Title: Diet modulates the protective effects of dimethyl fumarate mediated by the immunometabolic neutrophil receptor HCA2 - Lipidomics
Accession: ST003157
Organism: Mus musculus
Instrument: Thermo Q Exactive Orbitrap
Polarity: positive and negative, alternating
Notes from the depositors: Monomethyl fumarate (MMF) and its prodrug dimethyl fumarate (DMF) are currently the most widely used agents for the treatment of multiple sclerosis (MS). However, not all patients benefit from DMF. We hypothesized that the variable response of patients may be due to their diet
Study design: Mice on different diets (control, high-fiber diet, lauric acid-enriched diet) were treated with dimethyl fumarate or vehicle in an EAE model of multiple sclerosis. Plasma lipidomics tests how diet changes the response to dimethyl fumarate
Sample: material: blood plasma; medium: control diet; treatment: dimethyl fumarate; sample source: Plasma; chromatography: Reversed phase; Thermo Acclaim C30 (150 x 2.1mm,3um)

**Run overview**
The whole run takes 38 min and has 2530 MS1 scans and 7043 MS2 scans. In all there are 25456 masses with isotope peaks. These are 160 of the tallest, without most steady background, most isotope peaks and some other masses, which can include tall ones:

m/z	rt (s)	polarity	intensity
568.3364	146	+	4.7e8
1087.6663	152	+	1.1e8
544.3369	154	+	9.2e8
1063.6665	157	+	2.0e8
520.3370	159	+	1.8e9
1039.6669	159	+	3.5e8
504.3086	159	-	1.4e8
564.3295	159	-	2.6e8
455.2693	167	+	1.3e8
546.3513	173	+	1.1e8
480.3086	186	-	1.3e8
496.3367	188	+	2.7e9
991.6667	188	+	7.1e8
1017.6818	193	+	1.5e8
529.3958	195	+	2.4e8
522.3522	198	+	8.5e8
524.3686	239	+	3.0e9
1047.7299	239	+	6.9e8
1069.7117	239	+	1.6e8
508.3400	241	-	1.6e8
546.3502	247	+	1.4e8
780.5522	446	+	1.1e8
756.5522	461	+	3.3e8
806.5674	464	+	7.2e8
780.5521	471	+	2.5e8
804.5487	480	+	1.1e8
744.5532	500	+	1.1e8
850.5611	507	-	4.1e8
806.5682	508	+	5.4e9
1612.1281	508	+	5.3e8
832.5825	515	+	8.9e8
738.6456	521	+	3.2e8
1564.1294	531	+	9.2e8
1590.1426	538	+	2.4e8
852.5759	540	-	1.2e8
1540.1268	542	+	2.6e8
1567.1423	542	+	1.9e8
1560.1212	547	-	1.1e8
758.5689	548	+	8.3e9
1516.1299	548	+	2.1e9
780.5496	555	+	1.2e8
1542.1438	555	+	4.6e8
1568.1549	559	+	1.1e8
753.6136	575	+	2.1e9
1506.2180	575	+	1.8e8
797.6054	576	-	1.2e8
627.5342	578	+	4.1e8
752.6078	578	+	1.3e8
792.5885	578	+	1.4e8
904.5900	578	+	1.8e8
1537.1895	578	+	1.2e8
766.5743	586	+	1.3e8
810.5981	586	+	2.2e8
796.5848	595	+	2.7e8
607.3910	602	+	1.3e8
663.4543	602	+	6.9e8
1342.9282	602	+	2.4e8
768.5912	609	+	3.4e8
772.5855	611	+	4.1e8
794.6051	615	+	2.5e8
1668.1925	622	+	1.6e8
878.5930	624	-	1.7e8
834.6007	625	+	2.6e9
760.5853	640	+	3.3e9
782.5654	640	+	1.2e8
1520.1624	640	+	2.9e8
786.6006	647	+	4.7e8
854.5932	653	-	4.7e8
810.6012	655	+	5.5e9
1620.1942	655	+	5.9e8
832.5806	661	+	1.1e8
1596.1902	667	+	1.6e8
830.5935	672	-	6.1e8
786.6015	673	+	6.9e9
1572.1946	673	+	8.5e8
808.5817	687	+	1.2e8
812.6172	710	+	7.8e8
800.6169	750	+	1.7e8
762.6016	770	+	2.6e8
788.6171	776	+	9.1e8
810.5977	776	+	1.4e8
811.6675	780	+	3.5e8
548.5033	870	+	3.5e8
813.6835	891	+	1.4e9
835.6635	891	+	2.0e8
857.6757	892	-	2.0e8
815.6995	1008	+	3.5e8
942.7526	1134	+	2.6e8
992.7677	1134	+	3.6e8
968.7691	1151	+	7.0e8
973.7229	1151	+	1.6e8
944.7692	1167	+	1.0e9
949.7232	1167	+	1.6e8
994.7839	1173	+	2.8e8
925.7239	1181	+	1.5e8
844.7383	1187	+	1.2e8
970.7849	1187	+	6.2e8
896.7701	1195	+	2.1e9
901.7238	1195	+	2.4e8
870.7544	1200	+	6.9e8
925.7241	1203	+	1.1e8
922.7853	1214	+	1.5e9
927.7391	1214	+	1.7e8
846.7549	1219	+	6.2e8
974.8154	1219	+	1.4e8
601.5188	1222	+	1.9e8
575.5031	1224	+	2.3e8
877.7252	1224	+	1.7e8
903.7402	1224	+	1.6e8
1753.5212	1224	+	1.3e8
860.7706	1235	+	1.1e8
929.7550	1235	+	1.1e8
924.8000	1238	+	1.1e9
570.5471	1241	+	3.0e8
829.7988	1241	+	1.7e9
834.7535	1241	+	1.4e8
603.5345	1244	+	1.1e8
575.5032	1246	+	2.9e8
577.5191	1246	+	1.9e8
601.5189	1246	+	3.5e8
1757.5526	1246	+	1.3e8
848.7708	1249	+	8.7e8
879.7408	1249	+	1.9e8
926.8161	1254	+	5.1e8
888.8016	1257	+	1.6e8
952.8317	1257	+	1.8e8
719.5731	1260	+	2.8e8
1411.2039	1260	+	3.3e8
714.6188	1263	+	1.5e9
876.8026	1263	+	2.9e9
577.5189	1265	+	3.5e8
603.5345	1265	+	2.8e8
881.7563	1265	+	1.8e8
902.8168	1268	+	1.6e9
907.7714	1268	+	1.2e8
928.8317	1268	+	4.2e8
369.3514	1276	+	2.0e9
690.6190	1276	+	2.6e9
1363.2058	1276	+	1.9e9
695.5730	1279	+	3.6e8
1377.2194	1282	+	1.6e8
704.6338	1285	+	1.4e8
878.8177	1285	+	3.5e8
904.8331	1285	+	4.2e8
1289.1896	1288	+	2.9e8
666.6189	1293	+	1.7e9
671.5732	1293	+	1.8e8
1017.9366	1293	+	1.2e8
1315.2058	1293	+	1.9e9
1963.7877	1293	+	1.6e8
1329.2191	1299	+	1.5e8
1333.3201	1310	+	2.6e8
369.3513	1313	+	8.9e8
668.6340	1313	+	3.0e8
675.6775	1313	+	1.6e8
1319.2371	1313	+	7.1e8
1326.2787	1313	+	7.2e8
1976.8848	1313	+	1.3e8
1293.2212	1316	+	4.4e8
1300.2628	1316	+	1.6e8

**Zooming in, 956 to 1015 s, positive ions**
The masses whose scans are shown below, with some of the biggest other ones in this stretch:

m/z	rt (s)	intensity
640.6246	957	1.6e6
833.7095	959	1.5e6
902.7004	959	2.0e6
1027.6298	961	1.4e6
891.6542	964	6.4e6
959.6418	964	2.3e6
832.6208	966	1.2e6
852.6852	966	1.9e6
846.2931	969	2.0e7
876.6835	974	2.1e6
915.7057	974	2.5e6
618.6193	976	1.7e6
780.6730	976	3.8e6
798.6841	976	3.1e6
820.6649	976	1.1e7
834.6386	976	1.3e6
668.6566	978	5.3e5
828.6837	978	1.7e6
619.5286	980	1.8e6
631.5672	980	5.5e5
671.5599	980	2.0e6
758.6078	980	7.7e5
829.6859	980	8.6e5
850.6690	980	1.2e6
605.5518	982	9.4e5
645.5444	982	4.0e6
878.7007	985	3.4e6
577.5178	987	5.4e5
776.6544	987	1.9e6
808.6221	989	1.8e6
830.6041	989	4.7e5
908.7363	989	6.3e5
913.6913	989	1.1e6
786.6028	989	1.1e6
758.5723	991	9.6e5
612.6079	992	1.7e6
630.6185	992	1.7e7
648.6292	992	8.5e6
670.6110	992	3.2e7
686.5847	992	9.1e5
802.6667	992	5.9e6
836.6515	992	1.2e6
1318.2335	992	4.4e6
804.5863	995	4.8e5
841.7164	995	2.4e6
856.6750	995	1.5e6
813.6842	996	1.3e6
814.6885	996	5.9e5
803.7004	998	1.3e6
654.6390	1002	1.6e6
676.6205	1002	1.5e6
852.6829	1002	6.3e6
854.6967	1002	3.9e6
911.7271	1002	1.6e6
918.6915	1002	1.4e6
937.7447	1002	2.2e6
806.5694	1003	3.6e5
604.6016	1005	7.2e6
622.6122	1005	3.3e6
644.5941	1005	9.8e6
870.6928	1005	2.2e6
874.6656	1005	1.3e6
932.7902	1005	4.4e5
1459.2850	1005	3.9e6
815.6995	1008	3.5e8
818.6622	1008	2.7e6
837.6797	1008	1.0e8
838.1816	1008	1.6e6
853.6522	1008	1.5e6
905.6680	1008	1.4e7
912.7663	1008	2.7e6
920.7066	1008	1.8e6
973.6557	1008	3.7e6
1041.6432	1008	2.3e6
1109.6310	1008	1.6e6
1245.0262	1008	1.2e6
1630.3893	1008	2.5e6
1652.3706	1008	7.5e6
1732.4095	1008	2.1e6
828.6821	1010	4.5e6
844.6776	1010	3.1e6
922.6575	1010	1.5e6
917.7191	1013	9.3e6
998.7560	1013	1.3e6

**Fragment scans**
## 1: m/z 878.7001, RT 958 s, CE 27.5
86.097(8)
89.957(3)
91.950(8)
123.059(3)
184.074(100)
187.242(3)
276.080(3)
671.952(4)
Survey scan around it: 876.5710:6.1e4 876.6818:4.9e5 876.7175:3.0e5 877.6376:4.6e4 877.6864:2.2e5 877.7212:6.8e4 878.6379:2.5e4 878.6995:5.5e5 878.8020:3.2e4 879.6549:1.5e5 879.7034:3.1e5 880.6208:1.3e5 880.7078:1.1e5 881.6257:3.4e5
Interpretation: ether phosphatidylcholine; PC O-44:5; C52H96NO7P; [M+H]+. Only the total of carbons and double bonds is known.
Peaks:
  m/z 184.074 C5H15NO4P+
  m/z 86.097 C5H12N+

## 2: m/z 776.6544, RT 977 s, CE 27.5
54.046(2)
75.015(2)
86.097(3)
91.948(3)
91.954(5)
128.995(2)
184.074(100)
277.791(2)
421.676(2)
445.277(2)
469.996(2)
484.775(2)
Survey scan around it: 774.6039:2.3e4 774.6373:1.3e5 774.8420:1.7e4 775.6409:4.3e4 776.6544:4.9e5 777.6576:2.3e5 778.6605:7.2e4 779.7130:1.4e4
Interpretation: Lipid: PC O-36:0 (C44H90NO7P, [M+H]+).
Peaks:
  m/z 184.074 C5H15NO4P+

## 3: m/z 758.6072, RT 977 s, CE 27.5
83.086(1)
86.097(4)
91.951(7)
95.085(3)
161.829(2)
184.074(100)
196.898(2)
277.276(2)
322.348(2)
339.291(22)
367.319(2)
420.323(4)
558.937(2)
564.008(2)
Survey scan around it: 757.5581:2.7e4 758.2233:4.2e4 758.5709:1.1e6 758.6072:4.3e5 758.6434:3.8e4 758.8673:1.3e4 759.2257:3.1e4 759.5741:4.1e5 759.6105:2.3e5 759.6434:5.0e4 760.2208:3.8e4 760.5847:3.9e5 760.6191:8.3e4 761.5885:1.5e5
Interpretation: Composition C43H85NO7P+; not identified further. Estimated probability 0.99. Class: Glycerophospholipids.
Peaks:
  m/z 339.291 C21H39O3+
  m/z 184.074 C5H15NO4P+

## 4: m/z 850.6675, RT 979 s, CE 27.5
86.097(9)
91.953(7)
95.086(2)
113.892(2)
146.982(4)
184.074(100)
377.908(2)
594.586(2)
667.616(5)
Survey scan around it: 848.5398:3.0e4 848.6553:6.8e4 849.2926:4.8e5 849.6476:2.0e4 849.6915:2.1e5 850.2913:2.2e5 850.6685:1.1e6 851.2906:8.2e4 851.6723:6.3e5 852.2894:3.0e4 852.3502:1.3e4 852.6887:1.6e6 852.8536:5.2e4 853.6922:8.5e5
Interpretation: Best ion formula, uncertain: C48H94NNaO7P+. Another ion of the same compound would help confirm this. Estimated probability 0.81.
Peaks:
  m/z 86.097 C5H12N+

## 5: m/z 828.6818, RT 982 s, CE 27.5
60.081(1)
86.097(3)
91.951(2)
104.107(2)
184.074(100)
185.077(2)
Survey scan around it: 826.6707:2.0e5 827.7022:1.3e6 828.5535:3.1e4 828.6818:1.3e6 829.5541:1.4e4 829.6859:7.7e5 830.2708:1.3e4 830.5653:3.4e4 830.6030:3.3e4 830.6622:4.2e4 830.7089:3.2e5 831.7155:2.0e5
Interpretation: ether phosphatidylcholine; PC O-40:2; C48H94NO7P; [M+H]+. Sum composition; the individual chains are not resolved.
Peaks:
  m/z 184.074 C5H15NO4P+

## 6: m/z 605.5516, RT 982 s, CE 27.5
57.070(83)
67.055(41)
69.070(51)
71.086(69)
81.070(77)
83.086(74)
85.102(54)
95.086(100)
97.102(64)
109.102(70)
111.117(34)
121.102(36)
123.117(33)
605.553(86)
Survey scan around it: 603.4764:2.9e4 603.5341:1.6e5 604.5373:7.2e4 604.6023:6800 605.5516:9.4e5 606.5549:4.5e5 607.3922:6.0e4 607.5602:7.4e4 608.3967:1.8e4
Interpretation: Likely formula C39H74O5 ([M+H-H2O]+, ion C39H73O4+). Estimated probability 0.93. Class: Glycerolipids.
Peaks:
  m/z 605.553 C39H73O4+ (precursor)
  m/z 123.117 C9H15+
  m/z 121.102 C9H13+
  m/z 111.117 C8H15+
  m/z 109.102 C8H13+
  m/z 97.102 C7H13+
  m/z 95.086 C7H11+
  m/z 85.102 C6H13+
  m/z 83.086 C6H11+
  m/z 81.070 C6H9+
  m/z 71.086 C5H11+
  m/z 69.070 C5H9+
  m/z 67.055 C5H7+
  m/z 57.070 C4H9+

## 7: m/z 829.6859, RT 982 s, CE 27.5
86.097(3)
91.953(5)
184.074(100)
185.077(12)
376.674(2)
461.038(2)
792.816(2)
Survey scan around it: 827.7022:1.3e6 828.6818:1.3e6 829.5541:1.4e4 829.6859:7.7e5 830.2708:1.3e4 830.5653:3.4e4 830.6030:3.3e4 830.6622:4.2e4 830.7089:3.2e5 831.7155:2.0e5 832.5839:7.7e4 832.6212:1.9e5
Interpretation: Probably PC O-40:2, C48H94NO7P, as [M+H]+. The selected precursor is its M+1 isotope peak. Estimated probability 0.79.

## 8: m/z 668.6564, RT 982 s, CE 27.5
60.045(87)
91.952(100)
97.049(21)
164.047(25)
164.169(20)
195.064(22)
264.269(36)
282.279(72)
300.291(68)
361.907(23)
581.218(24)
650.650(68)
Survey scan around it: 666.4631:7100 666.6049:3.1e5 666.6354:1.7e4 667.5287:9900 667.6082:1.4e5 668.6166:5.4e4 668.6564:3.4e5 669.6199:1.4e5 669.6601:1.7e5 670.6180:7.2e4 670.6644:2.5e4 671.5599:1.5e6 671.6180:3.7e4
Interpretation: Composition C42H86NO4+; not identified further. Estimated probability 1.00. Class: Sphingolipids.
Peaks:
  m/z 650.650 C42H84NO3+ (loss of H2O)
  m/z 300.291 C18H38NO2+
  m/z 282.279 C18H36NO+
  m/z 264.269 C18H34N+
  m/z 60.045 C2H6NO+

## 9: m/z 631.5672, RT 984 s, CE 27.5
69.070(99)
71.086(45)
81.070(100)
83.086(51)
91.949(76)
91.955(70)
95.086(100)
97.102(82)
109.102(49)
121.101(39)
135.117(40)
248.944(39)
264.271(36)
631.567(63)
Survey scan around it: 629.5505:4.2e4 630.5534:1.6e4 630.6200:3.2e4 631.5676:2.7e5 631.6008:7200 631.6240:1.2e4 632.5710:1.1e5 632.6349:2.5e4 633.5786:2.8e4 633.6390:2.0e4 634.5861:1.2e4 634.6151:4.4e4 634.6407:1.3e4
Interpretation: Best ion formula, uncertain: C41H75O4+.
Peaks:
  m/z 631.567 C41H75O4+ (precursor)
  m/z 135.117 C10H15+
  m/z 121.101 C9H13+
  m/z 109.102 C8H13+
  m/z 97.102 C7H13+
  m/z 95.086 C7H11+
  m/z 83.086 C6H11+
  m/z 81.070 C6H9+
  m/z 71.086 C5H11+
  m/z 69.070 C5H9+

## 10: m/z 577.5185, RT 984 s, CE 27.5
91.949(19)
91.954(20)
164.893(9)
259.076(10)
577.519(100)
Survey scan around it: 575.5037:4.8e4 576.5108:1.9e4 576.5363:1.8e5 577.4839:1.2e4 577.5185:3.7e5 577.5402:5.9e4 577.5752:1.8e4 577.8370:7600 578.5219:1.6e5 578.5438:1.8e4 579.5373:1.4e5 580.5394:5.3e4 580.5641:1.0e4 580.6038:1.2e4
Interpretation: Reads as inorganic or metal-containing ion. Estimated probability 0.65.

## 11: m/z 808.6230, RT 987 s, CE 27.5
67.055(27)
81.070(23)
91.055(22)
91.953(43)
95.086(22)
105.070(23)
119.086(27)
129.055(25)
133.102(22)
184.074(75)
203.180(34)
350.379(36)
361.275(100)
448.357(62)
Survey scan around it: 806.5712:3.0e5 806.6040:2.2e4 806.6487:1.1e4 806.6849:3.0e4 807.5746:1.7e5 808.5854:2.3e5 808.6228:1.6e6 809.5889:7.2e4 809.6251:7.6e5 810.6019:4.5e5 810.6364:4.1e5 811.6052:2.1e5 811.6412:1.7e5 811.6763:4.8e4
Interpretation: [M+H]+ of PE O-42:5, C47H86NO7P. Estimated probability 0.91.
Peaks:
  m/z 448.357 C24H51NO4P+
  m/z 361.275 C23H37O3+
  m/z 350.379 C24H48N+
  m/z 203.180 C15H23+
  m/z 184.074 C5H15NO4P+
  m/z 133.102 C10H13+
  m/z 129.055 C6H9O3+
  m/z 119.086 C9H11+
  m/z 105.070 C8H9+
  m/z 95.086 C7H11+
  m/z 91.055 C7H7+
  m/z 81.070 C6H9+
  m/z 67.055 C5H7+

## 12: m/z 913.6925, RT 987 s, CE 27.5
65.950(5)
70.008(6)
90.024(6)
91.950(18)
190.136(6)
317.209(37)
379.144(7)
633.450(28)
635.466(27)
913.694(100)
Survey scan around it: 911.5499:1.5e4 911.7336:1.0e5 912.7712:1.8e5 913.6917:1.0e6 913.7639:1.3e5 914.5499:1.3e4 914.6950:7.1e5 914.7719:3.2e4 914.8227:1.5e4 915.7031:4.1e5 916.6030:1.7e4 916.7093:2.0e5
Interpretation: Best ion formula, uncertain: C57H94NaO7+.
Peaks:
  m/z 913.694 C57H94NaO7+ (precursor)
  m/z 317.209 C18H30NaO3+
  m/z 190.136 C13H18O+•

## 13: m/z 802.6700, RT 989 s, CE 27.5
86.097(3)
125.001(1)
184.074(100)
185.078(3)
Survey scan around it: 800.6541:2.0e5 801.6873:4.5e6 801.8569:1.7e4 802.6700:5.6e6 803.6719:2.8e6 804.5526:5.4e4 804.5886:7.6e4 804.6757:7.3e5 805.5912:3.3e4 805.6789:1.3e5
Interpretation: Probably PC O-38:1, C46H92NO7P, as [M+H]+. This scan alone may not settle the call. Estimated probability 0.83.
Peaks:
  m/z 184.074 C5H15NO4P+

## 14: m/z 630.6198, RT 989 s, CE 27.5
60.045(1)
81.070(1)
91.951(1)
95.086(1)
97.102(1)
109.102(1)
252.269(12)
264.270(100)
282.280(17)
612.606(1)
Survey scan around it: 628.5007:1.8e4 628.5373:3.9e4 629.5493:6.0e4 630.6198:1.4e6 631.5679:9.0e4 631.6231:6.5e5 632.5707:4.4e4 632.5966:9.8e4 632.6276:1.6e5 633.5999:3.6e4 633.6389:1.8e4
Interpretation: [M+H-H2O]+ of Cer 18:1;O2/24:1, C42H81NO3 (rule-based lipid annotation).
Peaks:
  m/z 282.280 C18H36NO+
  m/z 264.270 C18H34N+
  m/z 252.269 C17H34N+

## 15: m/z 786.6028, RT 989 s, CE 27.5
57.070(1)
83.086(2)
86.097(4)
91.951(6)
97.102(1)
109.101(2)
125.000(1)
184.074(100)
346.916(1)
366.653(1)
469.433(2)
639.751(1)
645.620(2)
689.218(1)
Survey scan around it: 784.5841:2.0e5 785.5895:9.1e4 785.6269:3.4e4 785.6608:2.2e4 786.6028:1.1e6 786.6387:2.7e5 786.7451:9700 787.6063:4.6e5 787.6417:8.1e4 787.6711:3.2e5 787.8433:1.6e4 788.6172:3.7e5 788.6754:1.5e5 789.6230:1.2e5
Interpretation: Level 3: PC 36:2 | C44H84NO8P | [M+H]+.
Peaks:
  m/z 184.074 C5H15NO4P+

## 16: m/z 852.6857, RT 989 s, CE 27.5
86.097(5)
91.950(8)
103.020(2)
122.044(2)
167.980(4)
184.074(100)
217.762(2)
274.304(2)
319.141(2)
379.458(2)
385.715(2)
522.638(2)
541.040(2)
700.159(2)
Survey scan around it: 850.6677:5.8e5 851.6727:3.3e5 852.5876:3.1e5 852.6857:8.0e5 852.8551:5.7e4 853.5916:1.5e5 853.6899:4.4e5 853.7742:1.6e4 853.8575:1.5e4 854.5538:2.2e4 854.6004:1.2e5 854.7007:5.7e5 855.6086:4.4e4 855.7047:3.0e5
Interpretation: Level 3: PC O-42:4 | C50H94NO7P | [M+H]+.
Peaks:
  m/z 184.074 C5H15NO4P+
  m/z 86.097 C5H12N+

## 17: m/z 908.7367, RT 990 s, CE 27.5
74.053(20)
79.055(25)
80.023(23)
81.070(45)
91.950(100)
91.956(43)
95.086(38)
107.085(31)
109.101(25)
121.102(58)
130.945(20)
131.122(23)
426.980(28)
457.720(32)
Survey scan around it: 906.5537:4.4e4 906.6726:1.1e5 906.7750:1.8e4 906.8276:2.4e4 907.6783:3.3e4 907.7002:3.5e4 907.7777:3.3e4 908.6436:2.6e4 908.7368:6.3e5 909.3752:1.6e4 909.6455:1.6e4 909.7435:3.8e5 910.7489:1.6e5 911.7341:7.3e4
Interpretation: Best ion formula, uncertain: C57H98NO7+. Another ion of the same compound would help confirm this. Some main peaks are unassigned, so the spectrum may be mixed.

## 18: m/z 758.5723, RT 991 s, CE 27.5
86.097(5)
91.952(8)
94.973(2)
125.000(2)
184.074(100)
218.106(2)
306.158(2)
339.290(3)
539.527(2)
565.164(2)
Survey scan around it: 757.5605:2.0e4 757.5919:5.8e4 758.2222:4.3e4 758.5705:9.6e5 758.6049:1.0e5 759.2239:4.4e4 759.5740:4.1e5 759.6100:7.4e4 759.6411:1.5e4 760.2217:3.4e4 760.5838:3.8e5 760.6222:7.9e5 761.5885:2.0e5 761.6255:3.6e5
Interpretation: Lipid: PC 34:2 (C42H80NO8P, [M+H]+).
Peaks:
  m/z 184.074 C5H15NO4P+
  m/z 86.097 C5H12N+

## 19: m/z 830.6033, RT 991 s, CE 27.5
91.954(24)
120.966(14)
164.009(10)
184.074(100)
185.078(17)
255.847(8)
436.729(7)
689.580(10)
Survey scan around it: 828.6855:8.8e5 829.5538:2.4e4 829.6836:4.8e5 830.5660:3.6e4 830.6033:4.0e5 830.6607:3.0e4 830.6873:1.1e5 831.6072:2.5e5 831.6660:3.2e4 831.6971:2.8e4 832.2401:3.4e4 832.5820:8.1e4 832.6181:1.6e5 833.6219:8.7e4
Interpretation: Elutes with scan 11, and the two masses fit one molecule, C47H86NO7P, as [M+H]+ there and [M+Na]+ here. That would make the ion C47H86NNaO7P+.
Peaks:
  m/z 164.009 C2H8NNaO4P+

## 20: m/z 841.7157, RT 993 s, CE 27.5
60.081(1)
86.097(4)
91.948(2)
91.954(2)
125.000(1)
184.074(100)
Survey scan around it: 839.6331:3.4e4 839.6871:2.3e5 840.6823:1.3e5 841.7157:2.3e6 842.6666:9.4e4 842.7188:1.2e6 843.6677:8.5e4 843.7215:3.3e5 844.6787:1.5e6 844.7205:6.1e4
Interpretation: Lipid: SM 44:2;O2 (C49H97N2O6P, [M+H]+).
Peaks:
  m/z 184.074 C5H15NO4P+

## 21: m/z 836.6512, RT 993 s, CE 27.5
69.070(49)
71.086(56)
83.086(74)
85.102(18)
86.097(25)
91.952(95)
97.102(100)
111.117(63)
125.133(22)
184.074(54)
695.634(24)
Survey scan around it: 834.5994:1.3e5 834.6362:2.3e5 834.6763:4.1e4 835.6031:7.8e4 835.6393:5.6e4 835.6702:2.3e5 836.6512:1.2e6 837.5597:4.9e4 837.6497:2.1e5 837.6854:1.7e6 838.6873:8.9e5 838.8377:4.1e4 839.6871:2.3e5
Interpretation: Formula only (level 4): ion C49H91NO7P+; adduct uncertain.
Peaks:
  m/z 695.634 C47H83O3+ (loss of C2H8NO4P)
  m/z 184.074 C5H15NO4P+
  m/z 125.133 C9H17+
  m/z 111.117 C8H15+
  m/z 97.102 C7H13+
  m/z 86.097 C5H12N+
  m/z 85.102 C6H13+
  m/z 83.086 C6H11+
  m/z 71.086 C5H11+
  m/z 69.070 C5H9+

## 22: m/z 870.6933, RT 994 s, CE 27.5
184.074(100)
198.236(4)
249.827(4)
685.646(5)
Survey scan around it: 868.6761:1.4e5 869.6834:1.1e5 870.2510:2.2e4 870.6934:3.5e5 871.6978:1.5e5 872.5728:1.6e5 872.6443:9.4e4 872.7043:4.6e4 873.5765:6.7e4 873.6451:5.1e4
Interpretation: Likely formula C50H96NO8P ([M+H]+, ion C50H97NO8P+). Estimated probability 0.86. Class: Glycerophospholipids.
Peaks:
  m/z 184.074 C5H15NO4P+

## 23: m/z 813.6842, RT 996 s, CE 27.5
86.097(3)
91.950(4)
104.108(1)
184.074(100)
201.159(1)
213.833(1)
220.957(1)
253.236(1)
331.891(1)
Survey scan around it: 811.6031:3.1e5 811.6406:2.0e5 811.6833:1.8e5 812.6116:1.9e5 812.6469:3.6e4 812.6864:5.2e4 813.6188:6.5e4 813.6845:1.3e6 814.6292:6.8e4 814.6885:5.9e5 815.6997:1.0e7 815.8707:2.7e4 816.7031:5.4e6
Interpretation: Lipid: SM 42:2;O2 (C47H93N2O6P, [M+H]+). Sum composition; the individual chains are not resolved.
Peaks:
  m/z 184.074 C5H15NO4P+

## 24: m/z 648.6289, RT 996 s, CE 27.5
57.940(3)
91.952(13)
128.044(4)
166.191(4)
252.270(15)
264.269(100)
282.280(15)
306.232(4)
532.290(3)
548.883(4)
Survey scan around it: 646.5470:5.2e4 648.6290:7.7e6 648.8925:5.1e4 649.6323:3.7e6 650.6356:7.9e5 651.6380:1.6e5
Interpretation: Cer 18:1;O2/24:1, C42H81NO3, [M+H]+; ceramide by its class-specific fragments.
Peaks:
  m/z 282.280 C18H36NO+
  m/z 264.269 C18H34N+
  m/z 252.270 C17H34N+

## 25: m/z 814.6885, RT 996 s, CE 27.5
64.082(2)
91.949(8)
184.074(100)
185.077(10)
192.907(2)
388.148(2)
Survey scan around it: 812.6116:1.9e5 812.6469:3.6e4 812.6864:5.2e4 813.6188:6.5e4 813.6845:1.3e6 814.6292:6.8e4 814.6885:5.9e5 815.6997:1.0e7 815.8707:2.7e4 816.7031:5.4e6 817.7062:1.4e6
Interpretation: Probably SM 42:2;O2, C47H93N2O6P, as [M+H]+. The selected precursor is its M+1 isotope peak. Estimated probability 0.85.

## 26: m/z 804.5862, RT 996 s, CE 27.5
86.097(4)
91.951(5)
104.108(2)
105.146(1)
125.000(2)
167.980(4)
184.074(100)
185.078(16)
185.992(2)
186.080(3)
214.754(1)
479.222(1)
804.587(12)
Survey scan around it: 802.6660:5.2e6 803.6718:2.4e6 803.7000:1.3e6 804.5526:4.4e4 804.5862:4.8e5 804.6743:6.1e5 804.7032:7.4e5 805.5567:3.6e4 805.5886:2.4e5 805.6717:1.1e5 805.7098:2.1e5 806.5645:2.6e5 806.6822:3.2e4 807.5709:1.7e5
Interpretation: Composition C47H83NO7P+; not identified further. Estimated probability 0.96. Class: Glycerophospholipids. This scan alone may not settle the call. The spectrum may be mixed.
Peaks:
  m/z 804.587 C47H83NO7P+ (precursor)
  m/z 184.074 C5H15NO4P+
  m/z 86.097 C5H12N+

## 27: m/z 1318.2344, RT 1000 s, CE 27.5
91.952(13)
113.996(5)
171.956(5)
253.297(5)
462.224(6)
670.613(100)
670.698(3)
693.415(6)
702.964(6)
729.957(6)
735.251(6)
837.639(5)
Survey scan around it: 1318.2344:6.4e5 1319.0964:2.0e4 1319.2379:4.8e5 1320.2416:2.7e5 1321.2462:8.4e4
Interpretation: Appears at about the same time as scan 14, and together they fit one molecule, C42H81NO3, as [M+H-H2O]+ there and [2M+Na]+ here. The ion is then C84H162N2NaO6+.

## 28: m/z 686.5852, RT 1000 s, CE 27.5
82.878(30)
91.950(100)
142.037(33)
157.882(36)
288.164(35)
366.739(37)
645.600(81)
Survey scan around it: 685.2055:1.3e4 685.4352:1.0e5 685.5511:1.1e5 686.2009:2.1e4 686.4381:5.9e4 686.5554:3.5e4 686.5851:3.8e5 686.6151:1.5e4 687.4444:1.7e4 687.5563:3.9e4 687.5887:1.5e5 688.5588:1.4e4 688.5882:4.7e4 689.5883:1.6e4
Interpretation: Appears at about the same time as scan 24, and the two masses fit one molecule, C42H81NO3, as [M+H]+ there and [M+K]+ here. That would make the ion C42H81KNO3+.

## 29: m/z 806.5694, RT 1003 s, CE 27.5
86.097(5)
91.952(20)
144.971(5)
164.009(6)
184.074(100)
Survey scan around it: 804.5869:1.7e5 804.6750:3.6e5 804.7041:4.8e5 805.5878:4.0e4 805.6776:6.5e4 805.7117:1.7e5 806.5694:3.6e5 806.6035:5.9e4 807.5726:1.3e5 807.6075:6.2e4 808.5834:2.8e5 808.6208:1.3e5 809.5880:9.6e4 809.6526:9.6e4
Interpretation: PC 38:6, C46H80NO8P, [M+H]+; phosphatidylcholine by its class-specific fragments.
Peaks:
  m/z 184.074 C5H15NO4P+
  m/z 86.097 C5H12N+

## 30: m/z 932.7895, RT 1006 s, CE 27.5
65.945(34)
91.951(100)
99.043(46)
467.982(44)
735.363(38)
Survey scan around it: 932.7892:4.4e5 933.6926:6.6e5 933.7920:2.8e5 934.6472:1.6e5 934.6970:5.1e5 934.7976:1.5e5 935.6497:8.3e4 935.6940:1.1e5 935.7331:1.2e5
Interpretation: Best ion formula, uncertain: C57H106NO8+. Another ion of the same compound would help confirm this. Some main peaks are unassigned, so the spectrum may be mixed.

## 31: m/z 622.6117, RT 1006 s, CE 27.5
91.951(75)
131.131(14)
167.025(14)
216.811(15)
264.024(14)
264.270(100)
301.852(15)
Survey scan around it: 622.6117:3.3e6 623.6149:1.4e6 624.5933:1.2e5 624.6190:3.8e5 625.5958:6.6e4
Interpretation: Probably Cer 40:1;O2, C40H79NO3, as [M+H]+. Some main peaks are unassigned, so the spectrum may be mixed.

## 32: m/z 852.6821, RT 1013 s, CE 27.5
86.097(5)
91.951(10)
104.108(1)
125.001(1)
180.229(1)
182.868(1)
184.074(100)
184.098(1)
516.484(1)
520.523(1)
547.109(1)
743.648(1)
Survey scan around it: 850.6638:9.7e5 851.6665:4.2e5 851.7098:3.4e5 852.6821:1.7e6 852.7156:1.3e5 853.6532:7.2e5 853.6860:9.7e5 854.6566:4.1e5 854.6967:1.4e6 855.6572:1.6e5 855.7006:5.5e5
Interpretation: Lipid: PC O-42:4 (C50H94NO7P, [M+H]+).
Peaks:
  m/z 184.074 C5H15NO4P+
  m/z 86.097 C5H12N+

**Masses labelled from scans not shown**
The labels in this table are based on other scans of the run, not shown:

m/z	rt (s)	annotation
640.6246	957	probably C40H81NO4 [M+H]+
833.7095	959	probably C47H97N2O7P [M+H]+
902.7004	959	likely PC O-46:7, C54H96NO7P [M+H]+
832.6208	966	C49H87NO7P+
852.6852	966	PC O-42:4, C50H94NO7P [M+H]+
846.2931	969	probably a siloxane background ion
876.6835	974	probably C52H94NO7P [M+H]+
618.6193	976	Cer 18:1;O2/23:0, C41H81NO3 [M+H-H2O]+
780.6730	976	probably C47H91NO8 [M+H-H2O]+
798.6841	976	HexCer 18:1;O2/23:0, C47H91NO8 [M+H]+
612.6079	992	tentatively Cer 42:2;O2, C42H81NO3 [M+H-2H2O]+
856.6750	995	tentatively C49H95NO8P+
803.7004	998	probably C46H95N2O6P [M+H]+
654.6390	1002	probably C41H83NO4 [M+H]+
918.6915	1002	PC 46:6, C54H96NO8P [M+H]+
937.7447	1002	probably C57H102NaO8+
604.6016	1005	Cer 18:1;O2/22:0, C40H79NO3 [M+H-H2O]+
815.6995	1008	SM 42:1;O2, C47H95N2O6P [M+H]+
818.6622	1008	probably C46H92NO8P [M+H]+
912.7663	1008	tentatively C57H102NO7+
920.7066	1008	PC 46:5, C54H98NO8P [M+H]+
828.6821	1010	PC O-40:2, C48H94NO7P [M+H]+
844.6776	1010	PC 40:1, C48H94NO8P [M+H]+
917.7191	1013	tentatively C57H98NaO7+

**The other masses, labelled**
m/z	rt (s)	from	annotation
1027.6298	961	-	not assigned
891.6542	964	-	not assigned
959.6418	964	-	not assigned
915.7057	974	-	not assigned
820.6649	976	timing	probably [M+Na]+ of the molecule that gives 798.6841 (HexCer 18:1;O2/23:0)
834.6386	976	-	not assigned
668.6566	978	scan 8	C42H86NO4+
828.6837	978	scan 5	PC O-40:2, C48H94NO7P [M+H]+
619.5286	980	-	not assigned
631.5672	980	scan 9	tentatively C41H75O4+
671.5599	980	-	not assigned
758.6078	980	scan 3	C43H85NO7P+
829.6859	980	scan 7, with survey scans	probably an isotope peak of 828.6837
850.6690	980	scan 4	tentatively C48H94NNaO7P+
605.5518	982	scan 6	probably C39H74O5 [M+H-H2O]+
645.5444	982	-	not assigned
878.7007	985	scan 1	PC O-44:5, C52H96NO7P [M+H]+
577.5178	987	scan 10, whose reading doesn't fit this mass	not assigned
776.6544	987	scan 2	PC O-36:0, C44H90NO7P [M+H]+
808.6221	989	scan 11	PE O-42:5, C47H86NO7P [M+H]+
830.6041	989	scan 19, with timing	probably [M+Na]+ of the molecule that gives 808.6221 (PE O-42:5)
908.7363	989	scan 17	tentatively C57H98NO7+ (the spectrum may be mixed)
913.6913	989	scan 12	tentatively C57H94NaO7+
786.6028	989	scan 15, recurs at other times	PC 36:2, C44H84NO8P [M+H]+ (perhaps background, or a peak's tail)
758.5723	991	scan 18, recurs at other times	PC 34:2, C42H80NO8P [M+H]+ (perhaps background, or a peak's tail)
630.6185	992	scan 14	Cer 18:1;O2/24:1, C42H81NO3 [M+H-H2O]+
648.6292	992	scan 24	Cer 18:1;O2/24:1, C42H81NO3 [M+H]+
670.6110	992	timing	probably [M+Na]+ of the molecule that gives 648.6292 (Cer 18:1;O2/24:1)
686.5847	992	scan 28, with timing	probably [M+K]+ of the molecule that gives 648.6292 (Cer 18:1;O2/24:1)
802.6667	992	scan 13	likely PC O-38:1, C46H92NO7P [M+H]+
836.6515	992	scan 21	C49H91NO7P+
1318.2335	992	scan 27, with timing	probably [2M+Na]+ of the molecule that gives 648.6292 (Cer 18:1;O2/24:1)
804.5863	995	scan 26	probably C47H83NO7P+ (the spectrum may be mixed)
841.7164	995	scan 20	SM 44:2;O2, C49H97N2O6P [M+H]+
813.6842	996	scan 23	SM 42:2;O2, C47H93N2O6P [M+H]+
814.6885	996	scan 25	perhaps an isotope peak of C47H94N2O6P+
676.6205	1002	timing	probably [M+Na]+ of the molecule that gives 654.6390 (C41H83NO4)
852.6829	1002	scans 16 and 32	PC O-42:4, C50H94NO7P [M+H]+
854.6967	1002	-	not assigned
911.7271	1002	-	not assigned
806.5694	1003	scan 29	PC 38:6, C46H80NO8P [M+H]+
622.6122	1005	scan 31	likely Cer 40:1;O2, C40H79NO3 [M+H]+ (the spectrum may be mixed)
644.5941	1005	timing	probably [M+Na]+ of the molecule that gives 622.6122 (likely Cer 40:1;O2)
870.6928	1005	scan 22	probably C50H96NO8P [M+H]+
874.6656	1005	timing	probably [M+Na]+ of the molecule that gives 852.6829 (PC O-42:4)
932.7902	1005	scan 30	tentatively C57H106NO8+ (the spectrum may be mixed)
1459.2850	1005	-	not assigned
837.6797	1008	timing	probably [M+Na]+ of the molecule that gives 815.6995 (SM 42:1;O2)
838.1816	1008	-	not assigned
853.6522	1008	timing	probably [M+K]+ of the molecule that gives 815.6995 (SM 42:1;O2)
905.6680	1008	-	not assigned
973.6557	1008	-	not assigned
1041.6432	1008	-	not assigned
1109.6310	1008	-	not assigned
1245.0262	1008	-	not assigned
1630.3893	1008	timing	probably [2M+H]+ of the molecule that gives 815.6995 (SM 42:1;O2)
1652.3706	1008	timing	probably [2M+Na]+ of the molecule that gives 815.6995 (SM 42:1;O2)
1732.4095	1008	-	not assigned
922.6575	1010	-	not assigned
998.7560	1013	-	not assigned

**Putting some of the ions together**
- At 976 s, 2 masses probably come from one molecule, HexCer 18:1;O2/23:0 (C47H91NO8): 798.6841 [M+H]+ and 820.6649 [M+Na]+.
- At 989 s, 2 masses probably come from one molecule, PE O-42:5 (C47H86NO7P): 808.6221 [M+H]+ and 830.6041 [M+Na]+.
- At 992 s, 4 masses probably come from one molecule, Cer 18:1;O2/24:1 (C42H81NO3): 648.6292 [M+H]+, 670.6110 [M+Na]+, 686.5847 [M+K]+ and 1318.2335 [2M+Na]+.
- At 1002 s, 2 masses probably come from one molecule, PC O-42:4 (C50H94NO7P): 852.6829 [M+H]+ and 874.6656 [M+Na]+.
- At 1002 s, 2 masses probably come from one molecule, C41H83NO4: 654.6390 [M+H]+ and 676.6205 [M+Na]+.
- At 1005 s, 2 masses probably come from one molecule, likely Cer 40:1;O2 (C40H79NO3): 622.6122 [M+H]+ and 644.5941 [M+Na]+.
- At 1008 s, 5 masses probably come from one molecule, SM 42:1;O2 (C47H95N2O6P): 815.6995 [M+H]+, 837.6797 [M+Na]+, 853.6522 [M+K]+, 1630.3893 [2M+H]+ and 1652.3706 [2M+Na]+.